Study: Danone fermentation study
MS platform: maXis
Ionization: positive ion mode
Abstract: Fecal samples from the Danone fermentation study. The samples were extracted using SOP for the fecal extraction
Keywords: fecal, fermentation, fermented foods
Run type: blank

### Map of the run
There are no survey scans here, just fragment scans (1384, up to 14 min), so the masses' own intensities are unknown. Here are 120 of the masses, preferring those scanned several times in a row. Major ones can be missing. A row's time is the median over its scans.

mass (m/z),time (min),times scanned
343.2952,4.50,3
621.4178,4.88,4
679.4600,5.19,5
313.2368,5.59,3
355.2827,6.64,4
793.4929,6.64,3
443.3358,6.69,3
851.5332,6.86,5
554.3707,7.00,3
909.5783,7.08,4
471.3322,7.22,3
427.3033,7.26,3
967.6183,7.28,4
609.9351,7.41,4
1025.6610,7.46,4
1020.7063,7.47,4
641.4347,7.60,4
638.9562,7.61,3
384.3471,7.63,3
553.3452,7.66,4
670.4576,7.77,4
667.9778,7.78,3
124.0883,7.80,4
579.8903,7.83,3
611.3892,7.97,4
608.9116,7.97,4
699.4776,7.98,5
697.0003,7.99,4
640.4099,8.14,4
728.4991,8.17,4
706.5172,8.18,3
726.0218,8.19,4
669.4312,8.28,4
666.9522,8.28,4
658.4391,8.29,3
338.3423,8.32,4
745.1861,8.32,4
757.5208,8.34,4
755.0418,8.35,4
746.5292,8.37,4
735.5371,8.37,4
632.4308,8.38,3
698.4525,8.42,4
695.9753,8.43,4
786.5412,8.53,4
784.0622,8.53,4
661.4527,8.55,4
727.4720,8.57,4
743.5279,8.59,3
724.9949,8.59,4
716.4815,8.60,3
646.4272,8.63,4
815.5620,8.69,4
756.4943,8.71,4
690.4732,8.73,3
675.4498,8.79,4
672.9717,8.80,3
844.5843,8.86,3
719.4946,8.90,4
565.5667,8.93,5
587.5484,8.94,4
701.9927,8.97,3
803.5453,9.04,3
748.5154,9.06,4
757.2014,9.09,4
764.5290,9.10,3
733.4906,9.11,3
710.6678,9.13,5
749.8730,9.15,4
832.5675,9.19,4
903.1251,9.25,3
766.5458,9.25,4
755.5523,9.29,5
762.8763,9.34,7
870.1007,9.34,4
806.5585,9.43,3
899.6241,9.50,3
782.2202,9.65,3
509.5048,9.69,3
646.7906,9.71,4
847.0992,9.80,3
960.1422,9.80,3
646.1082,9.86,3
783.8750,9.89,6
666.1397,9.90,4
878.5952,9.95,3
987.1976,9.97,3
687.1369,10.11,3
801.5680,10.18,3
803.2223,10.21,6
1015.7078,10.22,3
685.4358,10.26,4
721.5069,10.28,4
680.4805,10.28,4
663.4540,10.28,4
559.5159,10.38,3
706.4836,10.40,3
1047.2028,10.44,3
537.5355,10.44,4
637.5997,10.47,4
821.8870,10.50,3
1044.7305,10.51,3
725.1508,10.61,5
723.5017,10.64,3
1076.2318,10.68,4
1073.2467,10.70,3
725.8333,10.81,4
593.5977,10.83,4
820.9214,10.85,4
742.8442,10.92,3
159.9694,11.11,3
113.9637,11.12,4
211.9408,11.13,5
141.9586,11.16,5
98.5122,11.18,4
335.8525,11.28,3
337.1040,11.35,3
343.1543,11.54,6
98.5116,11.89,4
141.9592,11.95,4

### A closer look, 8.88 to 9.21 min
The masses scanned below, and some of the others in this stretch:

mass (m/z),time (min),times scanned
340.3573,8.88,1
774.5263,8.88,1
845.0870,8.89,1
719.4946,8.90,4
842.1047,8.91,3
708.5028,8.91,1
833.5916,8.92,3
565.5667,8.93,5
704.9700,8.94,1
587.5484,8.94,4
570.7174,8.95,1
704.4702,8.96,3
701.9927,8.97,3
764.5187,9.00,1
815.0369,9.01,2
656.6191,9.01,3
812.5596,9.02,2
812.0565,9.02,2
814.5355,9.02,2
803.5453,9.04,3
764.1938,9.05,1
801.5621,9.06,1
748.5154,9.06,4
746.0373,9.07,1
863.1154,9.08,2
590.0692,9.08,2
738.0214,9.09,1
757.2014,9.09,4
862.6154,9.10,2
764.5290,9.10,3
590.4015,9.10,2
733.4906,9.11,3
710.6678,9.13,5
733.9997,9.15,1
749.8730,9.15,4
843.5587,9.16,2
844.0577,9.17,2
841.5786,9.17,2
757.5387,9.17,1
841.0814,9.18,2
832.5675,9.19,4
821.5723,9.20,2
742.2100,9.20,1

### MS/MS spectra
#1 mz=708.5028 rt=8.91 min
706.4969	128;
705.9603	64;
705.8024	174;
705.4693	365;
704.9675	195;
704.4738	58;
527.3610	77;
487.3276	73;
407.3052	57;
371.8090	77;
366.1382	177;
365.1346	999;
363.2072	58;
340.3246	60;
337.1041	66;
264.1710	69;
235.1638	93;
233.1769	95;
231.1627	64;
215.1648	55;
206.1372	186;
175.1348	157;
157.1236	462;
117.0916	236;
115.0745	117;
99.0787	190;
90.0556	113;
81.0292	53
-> Fragments with one fitting formula: 117.0916 C6H13O2+, 90.0556 C3H8NO2+.

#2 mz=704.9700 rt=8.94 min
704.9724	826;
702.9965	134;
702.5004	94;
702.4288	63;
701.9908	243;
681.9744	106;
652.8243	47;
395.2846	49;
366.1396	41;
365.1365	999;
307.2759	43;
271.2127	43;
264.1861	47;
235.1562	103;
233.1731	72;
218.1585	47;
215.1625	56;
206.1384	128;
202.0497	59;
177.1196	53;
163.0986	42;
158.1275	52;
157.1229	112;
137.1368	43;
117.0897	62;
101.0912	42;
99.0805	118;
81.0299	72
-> Fragments with one fitting formula: 157.1229 C9H17O2+, 99.0805 C6H11O+.

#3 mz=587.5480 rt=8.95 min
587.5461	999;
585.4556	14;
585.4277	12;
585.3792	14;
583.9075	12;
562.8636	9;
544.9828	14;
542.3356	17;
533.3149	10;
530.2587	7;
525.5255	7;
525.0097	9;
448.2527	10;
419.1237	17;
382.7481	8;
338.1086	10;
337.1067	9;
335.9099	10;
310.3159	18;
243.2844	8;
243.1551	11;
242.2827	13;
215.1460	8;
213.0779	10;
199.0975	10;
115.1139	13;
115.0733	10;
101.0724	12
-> Ion formula C36H72N2NaO2+; adduct and structure open. This ion alone may not settle the call.

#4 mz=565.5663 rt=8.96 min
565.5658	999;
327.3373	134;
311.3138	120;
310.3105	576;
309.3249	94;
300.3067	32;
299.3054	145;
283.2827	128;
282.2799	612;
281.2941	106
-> Likely N-[2-(hexadecanoylamino)ethyl]octadecanamide, CCCCCCCCCCCCCCCCCC(=O)NCCNC(=O)CCCCCCCCCCCCCCC or a close isomer (C36H72N2O2, [M+H]+).
Fragment ions: m/z 281.2941 C18H37N2+; m/z 282.2799 C18H36NO+; m/z 299.3054 C18H39N2O+; m/z 309.3249 C20H41N2+; m/z 310.3105 C20H40NO+; m/z 327.3373 C20H43N2O+; m/z 565.5658 C36H73N2O2+ (precursor)

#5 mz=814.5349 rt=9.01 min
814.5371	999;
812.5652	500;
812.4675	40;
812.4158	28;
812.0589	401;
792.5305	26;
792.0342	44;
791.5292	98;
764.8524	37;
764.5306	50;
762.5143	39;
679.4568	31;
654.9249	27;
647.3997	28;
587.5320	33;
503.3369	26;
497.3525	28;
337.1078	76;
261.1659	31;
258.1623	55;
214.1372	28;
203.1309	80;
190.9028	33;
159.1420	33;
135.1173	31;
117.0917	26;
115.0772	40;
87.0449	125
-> Fragments with one fitting formula: 135.1173 C10H15+, 117.0917 C6H13O2+, 87.0449 C4H7O2+.

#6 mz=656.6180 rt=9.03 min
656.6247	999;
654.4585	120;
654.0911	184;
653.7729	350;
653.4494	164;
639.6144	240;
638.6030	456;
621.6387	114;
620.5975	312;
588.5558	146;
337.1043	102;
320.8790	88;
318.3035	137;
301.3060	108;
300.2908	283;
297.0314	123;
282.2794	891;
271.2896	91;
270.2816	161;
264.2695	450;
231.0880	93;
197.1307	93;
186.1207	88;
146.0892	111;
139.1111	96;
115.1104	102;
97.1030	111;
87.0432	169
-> Neutral losses: 2 H2O to 620.5975, C5H8 to 588.5558. Fragments with one fitting formula: 87.0432 C4H7O2+.

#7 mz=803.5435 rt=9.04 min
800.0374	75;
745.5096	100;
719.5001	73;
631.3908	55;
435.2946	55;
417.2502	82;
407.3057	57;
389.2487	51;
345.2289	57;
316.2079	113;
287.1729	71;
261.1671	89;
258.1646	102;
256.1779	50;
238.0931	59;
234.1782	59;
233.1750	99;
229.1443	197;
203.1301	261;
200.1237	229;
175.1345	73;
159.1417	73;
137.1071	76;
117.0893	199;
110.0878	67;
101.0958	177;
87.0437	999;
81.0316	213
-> Best ion formula, uncertain: C48H76NaO8+. A better scan would help confirm this.
Fragment ions: m/z 81.0316 C3H6NaO+; m/z 87.0437 C4H7O2+; m/z 101.0958 C6H13O+; m/z 229.1443 C12H21O4+; m/z 233.1750 C12H25O4+; m/z 435.2946 C22H43O8+

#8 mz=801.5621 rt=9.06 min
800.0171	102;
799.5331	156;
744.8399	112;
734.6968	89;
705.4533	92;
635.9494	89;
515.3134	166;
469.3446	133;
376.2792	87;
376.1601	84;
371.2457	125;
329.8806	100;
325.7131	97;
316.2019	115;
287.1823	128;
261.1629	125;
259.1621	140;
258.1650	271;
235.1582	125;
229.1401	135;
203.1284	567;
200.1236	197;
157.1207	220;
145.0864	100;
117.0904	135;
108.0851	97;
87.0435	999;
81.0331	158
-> Best ion formula, uncertain: C42H83NaO10P+.
Fragment ions: m/z 81.0331 C5H5O+; m/z 87.0435 C4H7O2+; m/z 117.0904 C6H13O2+; m/z 145.0864 C7H13O3+; m/z 203.1284 C10H19O4+; m/z 229.1401 C10H22NaO4+; m/z 261.1629 C20H21+; m/z 287.1823 C13H28NaO5+; m/z 469.3446 C27H50O4P+

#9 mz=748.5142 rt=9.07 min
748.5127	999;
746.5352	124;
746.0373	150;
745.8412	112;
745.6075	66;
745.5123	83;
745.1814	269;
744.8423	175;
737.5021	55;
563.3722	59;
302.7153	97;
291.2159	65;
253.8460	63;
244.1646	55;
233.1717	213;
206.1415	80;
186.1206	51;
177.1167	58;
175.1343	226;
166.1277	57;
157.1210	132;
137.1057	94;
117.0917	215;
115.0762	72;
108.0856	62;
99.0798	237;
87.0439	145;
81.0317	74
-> Fragments with one fitting formula: 117.0917 C6H13O2+, 87.0439 C4H7O2+.

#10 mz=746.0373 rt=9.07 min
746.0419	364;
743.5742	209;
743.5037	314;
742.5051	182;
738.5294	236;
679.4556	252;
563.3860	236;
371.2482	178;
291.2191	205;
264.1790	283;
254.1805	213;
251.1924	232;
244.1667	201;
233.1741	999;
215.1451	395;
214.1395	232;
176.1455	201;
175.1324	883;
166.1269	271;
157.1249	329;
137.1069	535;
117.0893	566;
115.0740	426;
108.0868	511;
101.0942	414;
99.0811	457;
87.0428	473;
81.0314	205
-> Fragments with one fitting formula: 137.1069 C8H13N2+, 99.0811 C6H11O+.

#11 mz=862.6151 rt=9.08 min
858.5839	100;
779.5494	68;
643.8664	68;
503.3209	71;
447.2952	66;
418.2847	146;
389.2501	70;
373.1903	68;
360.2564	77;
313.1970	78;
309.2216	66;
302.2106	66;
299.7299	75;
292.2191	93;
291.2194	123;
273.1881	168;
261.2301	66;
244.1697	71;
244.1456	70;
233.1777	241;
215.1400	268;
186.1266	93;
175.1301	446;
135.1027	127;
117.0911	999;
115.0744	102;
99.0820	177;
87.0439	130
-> Fragments with one fitting formula: 117.0911 C6H13O2+, 87.0439 C4H7O2+.

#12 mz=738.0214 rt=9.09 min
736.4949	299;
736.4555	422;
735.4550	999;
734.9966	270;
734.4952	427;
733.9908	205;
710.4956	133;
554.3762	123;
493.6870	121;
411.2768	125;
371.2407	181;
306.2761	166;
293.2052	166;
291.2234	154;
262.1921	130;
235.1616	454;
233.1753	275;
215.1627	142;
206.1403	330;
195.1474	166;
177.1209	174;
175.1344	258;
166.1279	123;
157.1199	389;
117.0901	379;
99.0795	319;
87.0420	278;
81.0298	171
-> Not annotated.

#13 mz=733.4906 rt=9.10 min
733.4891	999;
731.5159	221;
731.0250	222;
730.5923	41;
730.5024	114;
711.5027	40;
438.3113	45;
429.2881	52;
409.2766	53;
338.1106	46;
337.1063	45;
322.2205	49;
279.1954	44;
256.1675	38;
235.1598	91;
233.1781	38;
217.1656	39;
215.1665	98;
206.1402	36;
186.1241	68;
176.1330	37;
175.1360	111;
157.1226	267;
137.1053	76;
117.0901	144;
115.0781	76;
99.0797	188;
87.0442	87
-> Fragments with one fitting formula: 157.1226 C9H17O2+, 87.0442 C4H7O2+.

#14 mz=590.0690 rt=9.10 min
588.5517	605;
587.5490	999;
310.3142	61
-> Likely inorganic or metal-containing ion.

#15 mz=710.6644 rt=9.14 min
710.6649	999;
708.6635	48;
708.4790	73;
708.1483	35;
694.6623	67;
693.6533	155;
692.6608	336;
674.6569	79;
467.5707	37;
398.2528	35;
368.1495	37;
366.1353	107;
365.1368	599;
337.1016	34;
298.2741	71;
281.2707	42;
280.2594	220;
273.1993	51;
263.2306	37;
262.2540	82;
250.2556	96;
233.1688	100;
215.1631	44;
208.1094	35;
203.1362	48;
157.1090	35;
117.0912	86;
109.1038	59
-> Ion formula C44H88NO5+; adduct and structure open. A better scan would help confirm this.

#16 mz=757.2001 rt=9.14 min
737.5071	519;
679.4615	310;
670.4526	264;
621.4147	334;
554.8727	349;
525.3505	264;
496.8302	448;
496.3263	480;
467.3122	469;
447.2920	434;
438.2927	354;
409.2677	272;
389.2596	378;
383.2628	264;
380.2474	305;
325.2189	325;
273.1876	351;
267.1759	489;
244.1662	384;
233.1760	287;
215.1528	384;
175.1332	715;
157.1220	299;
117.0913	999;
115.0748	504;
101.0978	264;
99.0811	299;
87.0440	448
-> Fragments with one fitting formula: 117.0913 C6H13O2+, 99.0811 C6H11O+, 87.0440 C4H7O2+.

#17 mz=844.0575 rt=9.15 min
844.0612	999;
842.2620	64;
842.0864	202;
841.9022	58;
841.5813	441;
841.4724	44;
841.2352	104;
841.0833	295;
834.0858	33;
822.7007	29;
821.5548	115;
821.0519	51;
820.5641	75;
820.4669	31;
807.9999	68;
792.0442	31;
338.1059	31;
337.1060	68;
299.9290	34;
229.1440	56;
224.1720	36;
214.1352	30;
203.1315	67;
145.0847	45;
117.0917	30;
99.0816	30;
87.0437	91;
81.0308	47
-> Fragments with one fitting formula: 117.0917 C6H13O2+, 87.0437 C4H7O2+.

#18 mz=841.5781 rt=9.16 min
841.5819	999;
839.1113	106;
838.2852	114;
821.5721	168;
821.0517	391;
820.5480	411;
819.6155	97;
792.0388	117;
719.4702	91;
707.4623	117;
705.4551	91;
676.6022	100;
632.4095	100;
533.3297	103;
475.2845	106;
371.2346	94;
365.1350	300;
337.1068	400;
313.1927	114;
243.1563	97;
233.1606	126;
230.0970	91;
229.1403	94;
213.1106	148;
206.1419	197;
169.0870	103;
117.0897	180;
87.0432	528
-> Neutral losses: HF to 821.5721. Fragments with one fitting formula: 87.0432 C4H7O2+.

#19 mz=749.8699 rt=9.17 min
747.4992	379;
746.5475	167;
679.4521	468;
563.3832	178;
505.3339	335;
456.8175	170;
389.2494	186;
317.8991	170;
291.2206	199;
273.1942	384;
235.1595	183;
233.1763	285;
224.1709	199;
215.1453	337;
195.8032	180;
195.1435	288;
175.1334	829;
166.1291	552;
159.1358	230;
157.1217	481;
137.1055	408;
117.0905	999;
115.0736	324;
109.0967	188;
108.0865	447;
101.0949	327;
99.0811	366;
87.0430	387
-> Fragments with one fitting formula: 99.0811 C6H11O+, 87.0430 C4H7O2+.

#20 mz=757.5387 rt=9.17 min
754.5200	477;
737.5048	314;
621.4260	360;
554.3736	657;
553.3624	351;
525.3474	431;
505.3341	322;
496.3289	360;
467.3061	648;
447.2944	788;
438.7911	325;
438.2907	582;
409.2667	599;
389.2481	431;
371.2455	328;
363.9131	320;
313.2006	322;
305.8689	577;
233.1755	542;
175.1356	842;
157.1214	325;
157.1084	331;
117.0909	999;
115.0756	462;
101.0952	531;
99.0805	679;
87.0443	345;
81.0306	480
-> Fragments with one fitting formula: 115.0756 C6H11O2+, 99.0805 C6H11O+, 87.0443 C4H7O2+.

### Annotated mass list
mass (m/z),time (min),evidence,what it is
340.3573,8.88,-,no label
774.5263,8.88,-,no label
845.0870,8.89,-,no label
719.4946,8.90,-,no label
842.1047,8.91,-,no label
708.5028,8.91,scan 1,no label
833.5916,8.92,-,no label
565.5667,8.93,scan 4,"likely N-[2-(hexadecanoylamino)ethyl]octadecanamide or an isomer, C36H72N2O2 [M+H]+, usually a lab contaminant"
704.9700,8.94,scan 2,no label
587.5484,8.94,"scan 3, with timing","probably [M+Na]+ of the molecule that gives 565.5667 (likely N-[2-(hexadecanoylamino)ethyl]octadecanamide or an isomer), usually a lab contaminant"
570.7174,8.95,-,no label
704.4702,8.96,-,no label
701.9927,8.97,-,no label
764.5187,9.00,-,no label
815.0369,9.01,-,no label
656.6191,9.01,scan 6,no label
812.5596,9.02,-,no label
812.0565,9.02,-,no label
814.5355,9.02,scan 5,no label
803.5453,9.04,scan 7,tentatively C48H76NaO8+
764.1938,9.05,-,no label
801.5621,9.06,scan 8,tentatively C42H83NaO10P+
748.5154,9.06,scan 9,no label
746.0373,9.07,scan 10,no label
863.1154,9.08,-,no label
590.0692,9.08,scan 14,probably an inorganic or metal-containing ion
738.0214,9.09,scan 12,no label
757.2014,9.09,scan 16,no label
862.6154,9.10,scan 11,no label
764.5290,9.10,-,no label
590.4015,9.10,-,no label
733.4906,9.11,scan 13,no label
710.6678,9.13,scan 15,probably C44H88NO5+
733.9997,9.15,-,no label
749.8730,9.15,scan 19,no label
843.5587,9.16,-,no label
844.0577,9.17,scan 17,no label
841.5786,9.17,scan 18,no label
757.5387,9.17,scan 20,no label
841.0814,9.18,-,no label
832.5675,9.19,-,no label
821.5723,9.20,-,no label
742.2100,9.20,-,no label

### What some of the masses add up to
- At 8.93 min, 2 masses probably come from one molecule, likely N-[2-(hexadecanoylamino)ethyl]octadecanamide or an isomer (C36H72N2O2), usually a lab contaminant: 565.5667 [M+H]+ and 587.5484 [M+Na]+.